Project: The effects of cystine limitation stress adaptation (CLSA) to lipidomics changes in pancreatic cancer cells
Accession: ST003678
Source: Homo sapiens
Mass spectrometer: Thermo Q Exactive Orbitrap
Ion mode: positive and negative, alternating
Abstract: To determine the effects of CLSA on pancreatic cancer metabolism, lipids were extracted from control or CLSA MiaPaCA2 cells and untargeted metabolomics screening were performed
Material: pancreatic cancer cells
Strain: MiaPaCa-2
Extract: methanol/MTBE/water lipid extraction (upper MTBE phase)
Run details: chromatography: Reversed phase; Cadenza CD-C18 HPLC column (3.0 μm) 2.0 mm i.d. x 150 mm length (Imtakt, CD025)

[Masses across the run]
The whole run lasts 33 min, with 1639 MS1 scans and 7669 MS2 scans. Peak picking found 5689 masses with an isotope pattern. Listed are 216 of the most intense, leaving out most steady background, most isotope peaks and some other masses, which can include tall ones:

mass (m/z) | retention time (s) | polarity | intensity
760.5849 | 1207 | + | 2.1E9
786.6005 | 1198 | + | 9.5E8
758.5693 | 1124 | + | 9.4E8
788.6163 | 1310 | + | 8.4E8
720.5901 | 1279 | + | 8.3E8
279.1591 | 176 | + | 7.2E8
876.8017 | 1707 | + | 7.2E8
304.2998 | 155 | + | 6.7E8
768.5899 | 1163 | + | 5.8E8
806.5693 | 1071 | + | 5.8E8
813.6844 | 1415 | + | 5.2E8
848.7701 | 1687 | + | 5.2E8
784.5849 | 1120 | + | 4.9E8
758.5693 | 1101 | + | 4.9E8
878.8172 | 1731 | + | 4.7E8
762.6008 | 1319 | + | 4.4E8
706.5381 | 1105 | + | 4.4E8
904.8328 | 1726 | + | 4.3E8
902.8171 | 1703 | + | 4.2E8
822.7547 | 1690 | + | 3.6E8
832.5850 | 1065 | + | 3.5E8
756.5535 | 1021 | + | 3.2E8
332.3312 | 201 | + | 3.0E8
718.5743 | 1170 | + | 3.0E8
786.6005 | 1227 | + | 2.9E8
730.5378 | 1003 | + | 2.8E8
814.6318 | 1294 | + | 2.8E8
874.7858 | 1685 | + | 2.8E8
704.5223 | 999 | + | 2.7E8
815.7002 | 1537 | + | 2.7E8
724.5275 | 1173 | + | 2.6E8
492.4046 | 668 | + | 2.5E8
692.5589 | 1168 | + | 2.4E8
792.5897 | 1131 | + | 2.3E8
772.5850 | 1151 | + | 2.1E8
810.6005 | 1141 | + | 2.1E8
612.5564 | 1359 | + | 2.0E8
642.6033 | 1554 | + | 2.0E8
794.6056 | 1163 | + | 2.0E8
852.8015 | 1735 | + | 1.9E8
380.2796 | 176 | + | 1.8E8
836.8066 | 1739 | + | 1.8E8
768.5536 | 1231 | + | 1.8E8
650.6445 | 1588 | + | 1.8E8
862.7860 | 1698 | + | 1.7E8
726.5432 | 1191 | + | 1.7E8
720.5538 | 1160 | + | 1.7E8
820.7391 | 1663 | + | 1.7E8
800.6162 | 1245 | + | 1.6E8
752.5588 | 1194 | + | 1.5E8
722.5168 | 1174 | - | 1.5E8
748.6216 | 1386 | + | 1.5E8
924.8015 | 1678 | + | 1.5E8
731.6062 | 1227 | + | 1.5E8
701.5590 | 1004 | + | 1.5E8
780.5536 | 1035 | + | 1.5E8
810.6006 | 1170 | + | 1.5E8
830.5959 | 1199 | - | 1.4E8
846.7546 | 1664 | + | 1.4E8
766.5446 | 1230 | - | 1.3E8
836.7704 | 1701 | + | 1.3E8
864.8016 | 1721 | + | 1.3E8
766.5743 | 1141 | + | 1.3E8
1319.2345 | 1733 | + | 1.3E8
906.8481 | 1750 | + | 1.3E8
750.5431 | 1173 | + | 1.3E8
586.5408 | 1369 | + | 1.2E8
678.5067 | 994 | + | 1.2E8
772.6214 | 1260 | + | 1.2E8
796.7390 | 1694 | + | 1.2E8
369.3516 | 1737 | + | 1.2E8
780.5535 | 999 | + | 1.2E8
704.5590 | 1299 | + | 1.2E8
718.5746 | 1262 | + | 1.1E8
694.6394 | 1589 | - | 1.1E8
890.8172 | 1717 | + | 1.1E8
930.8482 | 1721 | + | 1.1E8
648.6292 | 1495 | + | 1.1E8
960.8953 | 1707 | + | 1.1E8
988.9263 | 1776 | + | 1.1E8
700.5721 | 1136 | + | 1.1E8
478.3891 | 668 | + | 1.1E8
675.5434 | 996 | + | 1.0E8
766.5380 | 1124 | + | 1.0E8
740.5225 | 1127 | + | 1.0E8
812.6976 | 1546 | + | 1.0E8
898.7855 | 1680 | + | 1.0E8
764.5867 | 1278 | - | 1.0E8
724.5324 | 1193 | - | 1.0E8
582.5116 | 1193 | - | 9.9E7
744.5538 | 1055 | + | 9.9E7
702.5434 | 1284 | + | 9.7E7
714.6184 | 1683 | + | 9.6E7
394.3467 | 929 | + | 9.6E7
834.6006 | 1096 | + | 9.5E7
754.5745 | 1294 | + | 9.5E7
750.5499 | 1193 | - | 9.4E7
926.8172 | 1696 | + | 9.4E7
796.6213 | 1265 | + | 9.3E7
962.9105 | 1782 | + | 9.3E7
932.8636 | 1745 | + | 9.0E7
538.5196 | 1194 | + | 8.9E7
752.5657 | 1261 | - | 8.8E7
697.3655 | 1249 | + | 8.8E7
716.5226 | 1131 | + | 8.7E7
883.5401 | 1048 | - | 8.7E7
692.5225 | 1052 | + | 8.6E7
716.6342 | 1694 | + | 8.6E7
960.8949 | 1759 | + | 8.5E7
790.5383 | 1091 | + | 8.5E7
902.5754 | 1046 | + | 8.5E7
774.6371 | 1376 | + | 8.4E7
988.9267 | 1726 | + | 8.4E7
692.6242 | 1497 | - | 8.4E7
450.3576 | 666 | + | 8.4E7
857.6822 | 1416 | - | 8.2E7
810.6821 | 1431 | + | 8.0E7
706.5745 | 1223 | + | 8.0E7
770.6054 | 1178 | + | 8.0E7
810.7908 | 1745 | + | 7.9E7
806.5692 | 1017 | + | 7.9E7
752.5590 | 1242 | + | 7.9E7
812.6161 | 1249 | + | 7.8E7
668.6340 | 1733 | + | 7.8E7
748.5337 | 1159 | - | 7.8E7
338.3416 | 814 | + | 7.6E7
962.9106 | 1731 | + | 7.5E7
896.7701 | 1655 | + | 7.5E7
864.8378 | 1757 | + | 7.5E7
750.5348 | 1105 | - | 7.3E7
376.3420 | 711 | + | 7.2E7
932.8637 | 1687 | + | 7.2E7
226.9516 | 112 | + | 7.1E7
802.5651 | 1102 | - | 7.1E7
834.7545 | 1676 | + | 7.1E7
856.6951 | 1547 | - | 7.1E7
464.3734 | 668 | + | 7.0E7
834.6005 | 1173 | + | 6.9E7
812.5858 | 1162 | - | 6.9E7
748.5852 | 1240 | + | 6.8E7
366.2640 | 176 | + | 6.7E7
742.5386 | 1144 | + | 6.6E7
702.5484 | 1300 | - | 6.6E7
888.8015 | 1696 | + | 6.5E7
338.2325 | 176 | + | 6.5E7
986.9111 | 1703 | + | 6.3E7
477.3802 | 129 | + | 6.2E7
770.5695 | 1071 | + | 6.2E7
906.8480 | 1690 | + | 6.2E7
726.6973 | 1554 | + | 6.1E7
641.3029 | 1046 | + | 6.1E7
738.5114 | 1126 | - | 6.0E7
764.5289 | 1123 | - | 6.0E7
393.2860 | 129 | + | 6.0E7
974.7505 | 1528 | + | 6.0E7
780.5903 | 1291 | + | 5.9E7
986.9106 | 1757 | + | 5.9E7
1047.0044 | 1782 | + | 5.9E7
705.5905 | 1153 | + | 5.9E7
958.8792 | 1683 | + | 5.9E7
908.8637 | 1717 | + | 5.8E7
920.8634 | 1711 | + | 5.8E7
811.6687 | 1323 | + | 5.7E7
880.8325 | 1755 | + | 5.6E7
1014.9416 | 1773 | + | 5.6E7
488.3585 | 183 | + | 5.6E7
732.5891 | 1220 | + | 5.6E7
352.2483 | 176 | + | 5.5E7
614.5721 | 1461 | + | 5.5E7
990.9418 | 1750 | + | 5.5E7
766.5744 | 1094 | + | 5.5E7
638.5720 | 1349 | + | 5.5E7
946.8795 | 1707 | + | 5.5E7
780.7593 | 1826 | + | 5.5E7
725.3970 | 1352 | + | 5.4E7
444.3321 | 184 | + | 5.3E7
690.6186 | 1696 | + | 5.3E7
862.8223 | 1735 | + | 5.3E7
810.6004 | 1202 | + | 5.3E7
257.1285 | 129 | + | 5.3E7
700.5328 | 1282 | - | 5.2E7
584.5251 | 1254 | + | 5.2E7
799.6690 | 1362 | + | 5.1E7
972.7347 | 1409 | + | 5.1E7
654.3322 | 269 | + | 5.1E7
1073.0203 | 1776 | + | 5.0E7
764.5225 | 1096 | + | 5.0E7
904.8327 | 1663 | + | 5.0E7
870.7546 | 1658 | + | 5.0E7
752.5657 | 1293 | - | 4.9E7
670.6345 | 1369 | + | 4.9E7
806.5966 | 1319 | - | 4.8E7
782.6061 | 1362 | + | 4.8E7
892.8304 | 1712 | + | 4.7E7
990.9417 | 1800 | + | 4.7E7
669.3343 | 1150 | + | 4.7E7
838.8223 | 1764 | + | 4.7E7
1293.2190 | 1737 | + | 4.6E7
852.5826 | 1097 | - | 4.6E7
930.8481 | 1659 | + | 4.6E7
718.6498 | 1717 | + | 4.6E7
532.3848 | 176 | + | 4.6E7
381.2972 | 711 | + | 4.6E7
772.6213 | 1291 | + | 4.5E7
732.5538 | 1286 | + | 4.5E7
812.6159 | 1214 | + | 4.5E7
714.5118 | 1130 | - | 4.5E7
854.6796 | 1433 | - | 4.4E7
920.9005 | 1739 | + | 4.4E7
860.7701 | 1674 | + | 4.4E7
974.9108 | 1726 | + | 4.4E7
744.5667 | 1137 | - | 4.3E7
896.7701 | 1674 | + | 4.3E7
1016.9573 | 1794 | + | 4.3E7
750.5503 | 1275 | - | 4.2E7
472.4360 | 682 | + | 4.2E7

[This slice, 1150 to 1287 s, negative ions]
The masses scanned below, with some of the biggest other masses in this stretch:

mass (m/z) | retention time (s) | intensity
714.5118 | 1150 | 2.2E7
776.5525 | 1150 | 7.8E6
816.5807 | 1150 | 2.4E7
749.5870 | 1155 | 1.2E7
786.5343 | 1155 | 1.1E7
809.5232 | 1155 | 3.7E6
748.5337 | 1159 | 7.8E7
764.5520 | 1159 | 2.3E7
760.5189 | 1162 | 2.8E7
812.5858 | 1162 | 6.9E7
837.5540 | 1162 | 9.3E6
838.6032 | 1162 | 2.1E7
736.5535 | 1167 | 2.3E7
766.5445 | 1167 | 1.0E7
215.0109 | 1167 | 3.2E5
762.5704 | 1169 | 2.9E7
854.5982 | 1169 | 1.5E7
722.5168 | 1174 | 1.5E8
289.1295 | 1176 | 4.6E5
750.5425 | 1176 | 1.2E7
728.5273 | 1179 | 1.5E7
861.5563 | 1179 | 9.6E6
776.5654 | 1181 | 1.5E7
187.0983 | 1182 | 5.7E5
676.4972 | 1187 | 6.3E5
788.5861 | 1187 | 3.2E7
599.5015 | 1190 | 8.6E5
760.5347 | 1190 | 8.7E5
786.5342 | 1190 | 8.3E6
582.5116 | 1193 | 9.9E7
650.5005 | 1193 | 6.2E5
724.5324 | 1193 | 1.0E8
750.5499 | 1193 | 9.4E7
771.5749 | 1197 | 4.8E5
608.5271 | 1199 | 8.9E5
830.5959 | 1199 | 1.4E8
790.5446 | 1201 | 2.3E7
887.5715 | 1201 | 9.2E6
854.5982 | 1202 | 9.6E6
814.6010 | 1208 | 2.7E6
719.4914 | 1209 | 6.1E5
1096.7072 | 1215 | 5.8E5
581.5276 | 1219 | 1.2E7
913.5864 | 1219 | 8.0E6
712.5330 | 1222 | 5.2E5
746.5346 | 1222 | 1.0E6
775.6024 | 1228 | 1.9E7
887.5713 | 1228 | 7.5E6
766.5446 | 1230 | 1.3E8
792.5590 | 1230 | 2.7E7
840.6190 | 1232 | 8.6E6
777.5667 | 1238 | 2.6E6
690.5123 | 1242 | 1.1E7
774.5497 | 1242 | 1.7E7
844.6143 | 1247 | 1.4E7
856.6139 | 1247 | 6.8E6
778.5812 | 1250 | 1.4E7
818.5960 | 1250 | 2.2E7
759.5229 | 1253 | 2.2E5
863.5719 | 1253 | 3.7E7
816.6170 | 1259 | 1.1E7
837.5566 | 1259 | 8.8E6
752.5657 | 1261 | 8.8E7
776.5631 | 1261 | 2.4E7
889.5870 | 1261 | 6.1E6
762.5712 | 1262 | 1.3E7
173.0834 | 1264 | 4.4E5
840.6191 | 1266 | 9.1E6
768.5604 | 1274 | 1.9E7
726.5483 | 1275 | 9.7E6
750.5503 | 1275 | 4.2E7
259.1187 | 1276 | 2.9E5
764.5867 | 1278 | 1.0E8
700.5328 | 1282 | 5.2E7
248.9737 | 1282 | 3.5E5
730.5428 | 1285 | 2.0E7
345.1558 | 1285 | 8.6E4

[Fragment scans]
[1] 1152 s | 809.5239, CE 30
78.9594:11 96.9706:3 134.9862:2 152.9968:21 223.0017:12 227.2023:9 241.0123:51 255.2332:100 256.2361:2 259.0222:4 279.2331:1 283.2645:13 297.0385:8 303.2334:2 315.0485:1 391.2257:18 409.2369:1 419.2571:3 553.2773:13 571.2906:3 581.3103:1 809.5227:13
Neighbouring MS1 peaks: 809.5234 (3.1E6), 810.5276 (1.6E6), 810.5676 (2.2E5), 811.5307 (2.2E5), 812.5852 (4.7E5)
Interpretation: Ion C41H78O13P-, likely [M-H]- of C41H79O13P; structure open. Estimated probability 0.98. Class: Glycerophospholipids.
Peak formulas, by exact mass:
- 809.5227: C41H78O13P- precursor
- 553.2773: C25H46O11P-
- 391.2257: C19H36O6P-
- 297.0385: C9H14O9P-
- 283.2645: C18H35O2-
- 259.0222: C6H12O9P-
- 255.2332: C16H31O2-
- 241.0123: C6H10O8P-
- 227.2023: C14H27O2-
- 223.0017: C6H8O7P-
- 152.9968: C3H6O5P-
- 78.9594: O3P-

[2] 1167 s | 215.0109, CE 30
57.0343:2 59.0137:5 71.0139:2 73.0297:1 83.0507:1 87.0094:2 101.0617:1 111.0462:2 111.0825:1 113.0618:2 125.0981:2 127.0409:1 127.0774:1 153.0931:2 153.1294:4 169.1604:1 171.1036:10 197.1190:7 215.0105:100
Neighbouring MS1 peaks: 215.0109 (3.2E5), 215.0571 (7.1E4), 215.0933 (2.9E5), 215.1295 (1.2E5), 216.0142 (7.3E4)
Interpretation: Fragments with one fitting formula: 127.0409 C6H7O3-, 87.0094 C3H3O3-, 83.0507 C5H7O-, 73.0297 C3H5O2-, 71.0139 C3H3O2-, 59.0137 C2H3O2-, 57.0343 C3H5O-. The spectrum may be mixed.

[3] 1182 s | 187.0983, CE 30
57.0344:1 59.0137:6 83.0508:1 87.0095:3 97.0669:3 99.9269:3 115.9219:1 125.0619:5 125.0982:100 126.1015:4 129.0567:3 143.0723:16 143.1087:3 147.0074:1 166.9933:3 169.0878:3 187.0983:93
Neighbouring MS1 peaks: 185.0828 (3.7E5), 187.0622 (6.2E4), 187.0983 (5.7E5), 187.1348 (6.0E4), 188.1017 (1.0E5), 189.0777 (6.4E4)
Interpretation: Best ion formula, uncertain: C9H15O4-. The call may need more than this one scan. Estimated probability 0.71.
Peak formulas, by exact mass:
- 187.0983: C9H15O4- precursor
- 143.0723: C7H11O3- (loss of C2H4O)
- 125.0982: C8H13O- (loss of CH2O3)
- 125.0619: C7H9O2- (loss of C2H6O2)
- 59.0137: C2H3O2-

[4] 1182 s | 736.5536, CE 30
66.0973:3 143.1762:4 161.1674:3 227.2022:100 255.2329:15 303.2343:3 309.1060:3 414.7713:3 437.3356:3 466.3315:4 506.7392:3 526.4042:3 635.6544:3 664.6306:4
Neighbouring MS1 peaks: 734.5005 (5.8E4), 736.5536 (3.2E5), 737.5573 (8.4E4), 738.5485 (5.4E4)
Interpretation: Tentatively the lipid PC O-30:0 (C38H78NO7P, [M+HCOO]-). Estimated probability 0.66.
Peak formulas, by exact mass:
- 466.3315: C23H49NO6P-
- 255.2329: C16H31O2-
- 227.2022: C14H27O2-

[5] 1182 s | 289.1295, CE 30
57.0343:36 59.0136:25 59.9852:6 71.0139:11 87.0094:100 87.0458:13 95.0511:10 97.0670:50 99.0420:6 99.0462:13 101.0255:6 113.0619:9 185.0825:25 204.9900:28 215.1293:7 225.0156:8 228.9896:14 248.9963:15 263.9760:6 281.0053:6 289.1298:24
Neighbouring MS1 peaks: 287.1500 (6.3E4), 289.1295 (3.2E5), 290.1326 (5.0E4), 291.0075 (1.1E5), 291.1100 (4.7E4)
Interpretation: Best ion formula, uncertain: C13H21O7-. Estimated probability 0.72.
Peak formulas, by exact mass:
- 289.1298: C13H21O7- precursor
- 215.1293: C11H19O4- (loss of C2H2O3)
- 185.0825: C9H13O4-
- 113.0619: C6H9O2-
- 99.0462: C5H7O2-
- 97.0670: C6H9O-
- 95.0511: C6H7O-
- 87.0458: C4H7O2-
- 87.0094: C3H3O3-
- 71.0139: C3H3O2-
- 59.0136: C2H3O2-
- 57.0343: C3H5O-

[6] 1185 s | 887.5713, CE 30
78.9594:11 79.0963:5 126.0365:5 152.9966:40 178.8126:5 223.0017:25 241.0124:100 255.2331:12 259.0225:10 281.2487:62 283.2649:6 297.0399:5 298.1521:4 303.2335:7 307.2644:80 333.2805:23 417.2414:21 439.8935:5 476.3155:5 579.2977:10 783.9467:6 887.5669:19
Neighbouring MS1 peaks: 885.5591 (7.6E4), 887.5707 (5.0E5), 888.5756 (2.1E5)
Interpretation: Ion C47H84O13P-, likely [M-H]- of C47H85O13P; structure open. Estimated probability 0.97. Class: Glycerophospholipids.
Peak formulas, by exact mass:
- 887.5669: C47H84O13P- precursor
- 417.2414: C21H38O6P-
- 333.2805: C22H37O2-
- 307.2644: C20H35O2-
- 303.2335: C20H31O2-
- 283.2649: C18H35O2-
- 281.2487: C18H33O2-
- 259.0225: C6H12O9P-
- 255.2331: C16H31O2-
- 241.0124: C6H10O8P-
- 223.0017: C6H8O7P-
- 152.9966: C3H6O5P-
- 78.9594: O3P-

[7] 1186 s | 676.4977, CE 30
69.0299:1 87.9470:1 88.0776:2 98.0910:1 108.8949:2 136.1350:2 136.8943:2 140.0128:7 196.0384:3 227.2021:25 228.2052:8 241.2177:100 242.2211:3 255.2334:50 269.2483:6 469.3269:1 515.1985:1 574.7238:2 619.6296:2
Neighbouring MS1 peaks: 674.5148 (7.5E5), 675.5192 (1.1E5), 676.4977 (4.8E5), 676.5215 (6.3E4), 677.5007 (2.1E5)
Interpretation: Formula candidates: C43H66NO5-, score 0.09.

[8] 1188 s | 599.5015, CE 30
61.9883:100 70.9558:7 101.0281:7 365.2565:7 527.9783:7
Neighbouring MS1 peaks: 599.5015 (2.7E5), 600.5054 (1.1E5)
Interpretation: Formula candidates: C34H67N2O6-, score 0.40.

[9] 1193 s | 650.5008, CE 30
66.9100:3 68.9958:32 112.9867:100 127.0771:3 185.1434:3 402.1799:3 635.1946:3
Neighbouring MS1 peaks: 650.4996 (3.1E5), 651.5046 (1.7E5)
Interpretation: Tentatively the lipid Cer 34:1;O2 (C34H67NO3, [M+CF3COO]-). This ion alone may not settle the call. Estimated probability 0.54.
Peak formulas, by exact mass:
- 112.9867: C2F3O2-
- 68.9958: CF3-

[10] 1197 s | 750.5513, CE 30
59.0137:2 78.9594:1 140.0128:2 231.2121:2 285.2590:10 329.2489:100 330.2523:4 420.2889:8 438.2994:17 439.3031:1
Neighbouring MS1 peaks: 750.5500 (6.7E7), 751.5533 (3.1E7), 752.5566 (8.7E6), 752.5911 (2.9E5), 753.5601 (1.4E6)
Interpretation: No annotation.

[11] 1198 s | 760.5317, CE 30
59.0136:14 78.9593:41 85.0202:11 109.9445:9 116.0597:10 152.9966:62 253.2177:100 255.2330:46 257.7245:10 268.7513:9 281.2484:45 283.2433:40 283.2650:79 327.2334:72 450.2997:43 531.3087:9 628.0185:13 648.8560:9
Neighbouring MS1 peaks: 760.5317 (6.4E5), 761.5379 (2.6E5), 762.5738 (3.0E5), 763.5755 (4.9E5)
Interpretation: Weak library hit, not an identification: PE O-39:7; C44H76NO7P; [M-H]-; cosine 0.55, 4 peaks. Fragments with one fitting formula: 59.0136 C2H3O2-.

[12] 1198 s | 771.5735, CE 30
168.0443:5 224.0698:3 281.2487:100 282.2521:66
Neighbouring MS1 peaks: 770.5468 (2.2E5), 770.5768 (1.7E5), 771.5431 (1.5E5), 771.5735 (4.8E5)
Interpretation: Probably PE 38:2, C43H82NO8P, as [M-H]-. What was isolated is the M+1 isotope of that ion. Estimated probability 0.82.

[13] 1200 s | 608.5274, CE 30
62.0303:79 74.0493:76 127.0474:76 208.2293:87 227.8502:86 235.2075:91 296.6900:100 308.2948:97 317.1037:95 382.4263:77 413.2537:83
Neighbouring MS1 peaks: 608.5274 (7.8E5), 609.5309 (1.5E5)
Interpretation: Best ion formula, uncertain: C37H70NO5-. Some main peaks are unassigned, so the spectrum may be mixed.

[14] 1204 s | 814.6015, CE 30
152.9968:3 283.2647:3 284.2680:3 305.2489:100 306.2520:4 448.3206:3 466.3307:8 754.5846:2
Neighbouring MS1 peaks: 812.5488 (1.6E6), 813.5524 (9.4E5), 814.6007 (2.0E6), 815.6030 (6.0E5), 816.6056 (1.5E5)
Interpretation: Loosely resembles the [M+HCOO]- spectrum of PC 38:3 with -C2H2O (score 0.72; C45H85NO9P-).

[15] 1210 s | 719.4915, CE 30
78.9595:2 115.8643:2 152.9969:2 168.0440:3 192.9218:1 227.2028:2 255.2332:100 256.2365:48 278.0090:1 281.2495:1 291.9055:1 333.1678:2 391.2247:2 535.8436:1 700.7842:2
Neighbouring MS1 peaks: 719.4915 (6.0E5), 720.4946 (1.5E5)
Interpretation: Best ion formula, uncertain: C38H72O10P-. This ion alone may not settle the call. Estimated probability 0.80.
Peak formulas, by exact mass:
- 255.2332: C16H31O2-

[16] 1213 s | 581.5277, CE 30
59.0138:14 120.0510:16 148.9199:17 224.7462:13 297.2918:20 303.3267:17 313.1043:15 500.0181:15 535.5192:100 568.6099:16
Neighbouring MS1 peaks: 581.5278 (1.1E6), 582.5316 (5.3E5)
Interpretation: Ion C35H69N2O4-, likely [M+HCOO]- of C34H68N2O2; structure open. Estimated probability 0.80.
Peak formulas, by exact mass:
- 535.5192: C34H67N2O2- (loss of CH2O2)
- 297.2918: C18H37N2O-
- 59.0138: C2H3O2-
Structure candidates for C34H68N2O2 [M+HCOO]-, most likely first:
- 0.43 N-[2-(hexadecanoylamino)ethyl]hexadecanamide, CCCCCCCCCCCCCCCC(=O)NCCNC(=O)CCCCCCCCCCCCCCC
- 0.07 2-hexyl-N-[2-(2-hexyldecanoylamino)ethyl]decanamide, CCCCCCCCC(CCCCCC)C(=O)NCCNC(=O)C(CCCCCC)CCCCCCCC
- 0.03 N-[6-(tetradecanoylamino)hexyl]tetradecanamide, CCCCCCCCCCCCCC(=O)NCCCCCCNC(=O)CCCCCCCCCCCCC
- 0.47 something else

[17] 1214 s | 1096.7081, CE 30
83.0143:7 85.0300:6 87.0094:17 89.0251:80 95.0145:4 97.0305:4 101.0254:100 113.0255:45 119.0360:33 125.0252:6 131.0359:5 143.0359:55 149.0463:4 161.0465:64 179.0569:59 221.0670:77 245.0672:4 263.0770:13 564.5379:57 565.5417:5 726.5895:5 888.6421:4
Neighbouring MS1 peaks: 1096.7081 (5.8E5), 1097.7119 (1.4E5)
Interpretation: Fragments with one fitting formula: 125.0252 C6H5O3-, 89.0251 C3H5O3-, 87.0094 C3H3O3-, 85.0300 C4H5O2-, 83.0143 C4H3O2-. Often a marker: 89.0251 (lactate); isomers are possible.

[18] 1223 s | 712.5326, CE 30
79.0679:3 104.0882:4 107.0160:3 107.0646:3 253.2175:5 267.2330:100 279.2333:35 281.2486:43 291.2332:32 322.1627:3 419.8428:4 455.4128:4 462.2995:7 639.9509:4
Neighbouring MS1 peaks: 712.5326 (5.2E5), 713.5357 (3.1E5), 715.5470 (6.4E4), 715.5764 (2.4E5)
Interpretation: Best ion formula, uncertain: C40H75NO7P-.
Peak formulas, by exact mass:
- 462.2995: C23H45NO6P-
- 291.2332: C19H31O2-
- 281.2486: C18H33O2-
- 279.2333: C18H31O2-
- 267.2330: C17H31O2-
- 253.2175: C16H29O2-

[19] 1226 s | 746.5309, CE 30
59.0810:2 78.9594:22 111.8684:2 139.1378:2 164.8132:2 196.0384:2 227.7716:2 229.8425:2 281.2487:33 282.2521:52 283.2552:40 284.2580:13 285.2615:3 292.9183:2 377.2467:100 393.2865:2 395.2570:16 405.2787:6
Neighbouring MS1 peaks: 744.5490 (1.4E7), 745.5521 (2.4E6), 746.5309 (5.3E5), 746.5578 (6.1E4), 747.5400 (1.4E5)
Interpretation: Best ion formula, uncertain: C40H77NO9P-. This ion alone may not settle the call. Estimated probability 0.66.
Peak formulas, by exact mass:
- 395.2570: C19H40O6P-
- 377.2467: C19H38O5P-
- 281.2487: C18H33O2-
- 78.9594: O3P-

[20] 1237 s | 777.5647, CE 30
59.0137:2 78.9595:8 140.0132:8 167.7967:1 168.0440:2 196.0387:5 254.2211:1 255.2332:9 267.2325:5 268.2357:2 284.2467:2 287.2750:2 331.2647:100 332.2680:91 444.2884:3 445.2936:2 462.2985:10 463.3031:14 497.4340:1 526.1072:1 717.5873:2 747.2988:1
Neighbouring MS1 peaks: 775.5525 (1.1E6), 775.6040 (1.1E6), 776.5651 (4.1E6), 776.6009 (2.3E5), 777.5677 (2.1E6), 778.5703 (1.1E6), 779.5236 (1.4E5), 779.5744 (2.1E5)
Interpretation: Ion formula C45H79NO7P-; adduct and structure open. What was isolated is the M+1 isotope of that ion.

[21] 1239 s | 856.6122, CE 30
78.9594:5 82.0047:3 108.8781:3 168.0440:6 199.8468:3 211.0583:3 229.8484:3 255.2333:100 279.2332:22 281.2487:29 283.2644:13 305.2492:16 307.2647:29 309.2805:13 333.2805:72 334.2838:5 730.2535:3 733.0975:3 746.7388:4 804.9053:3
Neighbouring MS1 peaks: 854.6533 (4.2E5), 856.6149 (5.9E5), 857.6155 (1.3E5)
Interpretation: Ion C47H87NO10P-, likely [M+HCOO]- of C46H86NO8P; structure open. A better scan would help confirm this. Estimated probability 0.90.
Peak formulas, by exact mass:
- 333.2805: C22H37O2-
- 309.2805: C20H37O2-
- 307.2647: C20H35O2-
- 305.2492: C20H33O2-
- 283.2644: C18H35O2-
- 281.2487: C18H33O2-
- 279.2332: C18H31O2-
- 255.2333: C16H31O2-
- 168.0440: C4H11NO4P-
- 78.9594: O3P-

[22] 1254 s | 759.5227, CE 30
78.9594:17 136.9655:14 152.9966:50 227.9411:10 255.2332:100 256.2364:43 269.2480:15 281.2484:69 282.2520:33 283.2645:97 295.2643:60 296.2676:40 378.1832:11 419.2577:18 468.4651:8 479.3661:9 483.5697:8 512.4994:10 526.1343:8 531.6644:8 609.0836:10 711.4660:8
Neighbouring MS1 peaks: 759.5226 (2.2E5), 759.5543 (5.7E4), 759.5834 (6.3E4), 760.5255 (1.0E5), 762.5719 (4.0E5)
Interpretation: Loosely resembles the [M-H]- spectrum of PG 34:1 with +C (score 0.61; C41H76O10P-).

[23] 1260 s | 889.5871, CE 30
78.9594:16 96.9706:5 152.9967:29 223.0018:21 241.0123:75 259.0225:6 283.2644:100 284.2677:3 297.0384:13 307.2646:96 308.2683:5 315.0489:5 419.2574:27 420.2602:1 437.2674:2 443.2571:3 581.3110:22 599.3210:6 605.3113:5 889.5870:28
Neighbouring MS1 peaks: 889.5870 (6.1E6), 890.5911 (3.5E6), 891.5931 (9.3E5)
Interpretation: Ion C47H86O13P-, likely [M-H]- of C47H87O13P; structure open. Estimated probability 1.00.
Peak formulas, by exact mass:
- 889.5870: C47H86O13P- precursor
- 605.3113: C29H50O11P-
- 599.3210: C27H52O12P-
- 581.3110: C27H50O11P-
- 315.0489: C9H16O10P-
- 307.2646: C20H35O2-
- 297.0384: C9H14O9P-
- 283.2644: C18H35O2-
- 259.0225: C6H12O9P-
- 241.0123: C6H10O8P-
- 223.0018: C6H8O7P-
- 152.9967: C3H6O5P-
- 96.9706: H2O4P-
- 78.9594: O3P-

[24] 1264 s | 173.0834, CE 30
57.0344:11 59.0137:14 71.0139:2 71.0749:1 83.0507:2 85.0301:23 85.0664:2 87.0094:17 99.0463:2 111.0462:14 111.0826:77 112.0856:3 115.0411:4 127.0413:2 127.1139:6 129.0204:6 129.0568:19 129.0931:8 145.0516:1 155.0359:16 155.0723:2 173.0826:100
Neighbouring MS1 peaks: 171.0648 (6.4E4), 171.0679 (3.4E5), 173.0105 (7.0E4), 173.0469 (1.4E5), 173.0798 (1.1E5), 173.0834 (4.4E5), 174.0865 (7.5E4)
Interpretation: Ion C8H13O4-, likely [M-H]- of C8H14O4; structure open. Estimated probability 0.90.
Peak formulas, by exact mass:
- 173.0826: C8H13O4- precursor
- 129.0931: C7H13O2- (loss of CO2)
- 129.0568: C6H9O3- (loss of C2H4O)
- 129.0204: C5H5O4- (loss of C3H8)
- 115.0411: C5H7O3- (loss of C3H6O)
- 111.0826: C7H11O- (loss of CH2O3)
- 111.0462: C6H7O2- (loss of C2H6O2)
- 87.0094: C3H3O3- (loss of C5H10O)
- 85.0301: C4H5O2- (loss of C4H8O2)
- 59.0137: C2H3O2-
- 57.0344: C3H5O-

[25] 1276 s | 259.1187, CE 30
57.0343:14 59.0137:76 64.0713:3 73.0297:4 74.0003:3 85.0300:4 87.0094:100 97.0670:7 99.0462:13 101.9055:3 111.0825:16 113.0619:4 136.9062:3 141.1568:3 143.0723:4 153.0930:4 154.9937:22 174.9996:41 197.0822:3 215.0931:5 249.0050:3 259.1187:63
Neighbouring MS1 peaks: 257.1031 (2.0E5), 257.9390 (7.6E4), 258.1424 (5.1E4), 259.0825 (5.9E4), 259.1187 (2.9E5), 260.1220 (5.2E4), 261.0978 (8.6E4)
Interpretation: Best ion formula, uncertain: C12H19O6-. Estimated probability 0.82.
Peak formulas, by exact mass:
- 259.1187: C12H19O6- precursor
- 215.0931: C10H15O5- (loss of C2H4O)
- 153.0930: C9H13O2-
- 143.0723: C7H11O3-
- 111.0825: C7H11O-
- 99.0462: C5H7O2-
- 97.0670: C6H9O-
- 87.0094: C3H3O3-
- 85.0300: C4H5O2-
- 73.0297: C3H5O2-
- 59.0137: C2H3O2-
- 57.0343: C3H5O-

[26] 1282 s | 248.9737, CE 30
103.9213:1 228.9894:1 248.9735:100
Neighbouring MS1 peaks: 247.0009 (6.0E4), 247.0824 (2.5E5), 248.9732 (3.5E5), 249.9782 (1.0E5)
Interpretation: Reads as inorganic or metal-containing ion. A better scan would help confirm this. Estimated probability 0.78.

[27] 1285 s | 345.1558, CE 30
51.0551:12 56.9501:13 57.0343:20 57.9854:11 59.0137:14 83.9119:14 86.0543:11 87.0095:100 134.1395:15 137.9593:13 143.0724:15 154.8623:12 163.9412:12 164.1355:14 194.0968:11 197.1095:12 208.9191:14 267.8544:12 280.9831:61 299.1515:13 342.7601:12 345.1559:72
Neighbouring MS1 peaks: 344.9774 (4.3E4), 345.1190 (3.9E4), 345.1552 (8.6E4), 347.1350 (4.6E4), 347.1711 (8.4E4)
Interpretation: Best ion formula, uncertain: C16H25O8-. Some main peaks are unassigned, so the spectrum may be mixed.

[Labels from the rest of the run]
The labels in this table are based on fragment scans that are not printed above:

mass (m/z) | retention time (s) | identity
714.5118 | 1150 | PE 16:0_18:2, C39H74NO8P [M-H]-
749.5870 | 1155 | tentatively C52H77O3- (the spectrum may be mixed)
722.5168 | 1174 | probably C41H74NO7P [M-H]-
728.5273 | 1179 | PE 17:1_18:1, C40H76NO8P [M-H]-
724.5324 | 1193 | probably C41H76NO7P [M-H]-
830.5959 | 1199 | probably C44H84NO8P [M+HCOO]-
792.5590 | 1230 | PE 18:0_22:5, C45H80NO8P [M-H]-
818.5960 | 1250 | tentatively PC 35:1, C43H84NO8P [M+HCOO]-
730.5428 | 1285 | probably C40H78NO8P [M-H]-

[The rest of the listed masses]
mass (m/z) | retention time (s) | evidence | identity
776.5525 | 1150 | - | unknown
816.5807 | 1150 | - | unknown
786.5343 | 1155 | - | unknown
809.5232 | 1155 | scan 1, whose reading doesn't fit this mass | unknown
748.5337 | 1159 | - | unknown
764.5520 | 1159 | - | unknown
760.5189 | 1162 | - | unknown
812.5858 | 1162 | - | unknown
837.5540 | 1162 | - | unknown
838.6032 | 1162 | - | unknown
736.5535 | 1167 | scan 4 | tentatively PC O-30:0, C38H78NO7P [M+HCOO]-
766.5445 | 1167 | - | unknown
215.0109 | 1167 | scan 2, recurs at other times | unknown (perhaps background, or a peak's tail)
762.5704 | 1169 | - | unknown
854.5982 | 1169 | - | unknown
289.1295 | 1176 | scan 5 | tentatively C13H21O7-
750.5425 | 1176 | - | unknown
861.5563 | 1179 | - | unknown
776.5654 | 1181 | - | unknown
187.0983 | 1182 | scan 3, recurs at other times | tentatively C9H15O4- (perhaps background, or a peak's tail)
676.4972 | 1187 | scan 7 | unknown
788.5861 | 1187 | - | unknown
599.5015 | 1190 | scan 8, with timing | probably [M+NO3]- of the molecule that gives 650.5005 (tentatively Cer 34:1;O2)
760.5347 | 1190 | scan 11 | unknown
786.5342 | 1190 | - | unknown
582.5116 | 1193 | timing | probably [M+HCOO]- of the molecule that gives 650.5005 (tentatively Cer 34:1;O2)
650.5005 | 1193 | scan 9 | tentatively Cer 34:1;O2, C34H67NO3 [M+CF3COO]-
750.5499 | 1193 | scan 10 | unknown
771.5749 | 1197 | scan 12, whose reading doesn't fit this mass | unknown
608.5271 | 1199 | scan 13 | tentatively C37H70NO5- (the spectrum may be mixed)
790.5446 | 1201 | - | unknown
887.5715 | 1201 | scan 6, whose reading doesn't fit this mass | unknown
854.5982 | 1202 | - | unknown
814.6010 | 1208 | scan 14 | unknown
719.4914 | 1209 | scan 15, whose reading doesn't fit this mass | unknown
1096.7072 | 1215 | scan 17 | unknown
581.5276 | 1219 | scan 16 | probably C34H68N2O2 [M+HCOO]-
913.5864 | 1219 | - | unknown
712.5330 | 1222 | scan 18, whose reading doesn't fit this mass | unknown
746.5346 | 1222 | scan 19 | tentatively C40H77NO9P-
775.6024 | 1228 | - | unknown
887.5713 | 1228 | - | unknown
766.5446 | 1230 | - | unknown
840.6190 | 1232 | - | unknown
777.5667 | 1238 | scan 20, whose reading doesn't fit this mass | unknown
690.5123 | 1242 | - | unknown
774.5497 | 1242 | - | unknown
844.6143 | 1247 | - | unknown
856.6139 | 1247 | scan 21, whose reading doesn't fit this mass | unknown
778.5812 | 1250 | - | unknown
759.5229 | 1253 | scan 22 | unknown
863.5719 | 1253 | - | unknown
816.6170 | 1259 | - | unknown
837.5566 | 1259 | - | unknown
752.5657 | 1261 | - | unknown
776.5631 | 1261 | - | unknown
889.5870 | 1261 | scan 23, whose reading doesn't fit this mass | unknown
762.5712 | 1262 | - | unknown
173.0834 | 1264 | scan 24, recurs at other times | probably C8H14O4 [M-H]- (perhaps background, or a peak's tail)
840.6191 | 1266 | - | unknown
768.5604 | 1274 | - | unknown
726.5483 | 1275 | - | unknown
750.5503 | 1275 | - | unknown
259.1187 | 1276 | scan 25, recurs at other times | tentatively C12H19O6- (perhaps background, or a peak's tail)
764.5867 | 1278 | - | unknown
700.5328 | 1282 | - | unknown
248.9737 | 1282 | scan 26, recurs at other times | probably an inorganic or metal-containing ion (perhaps background, or a peak's tail)
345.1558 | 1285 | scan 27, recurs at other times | tentatively C16H25O8- (the spectrum may be mixed) (perhaps background, or a peak's tail)

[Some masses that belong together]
- At 1193 s, 3 masses probably come from one molecule, tentatively Cer 34:1;O2 (C34H67NO3): 650.5005 [M+CF3COO]-, 582.5116 [M+HCOO]- and 599.5015 [M+NO3]-.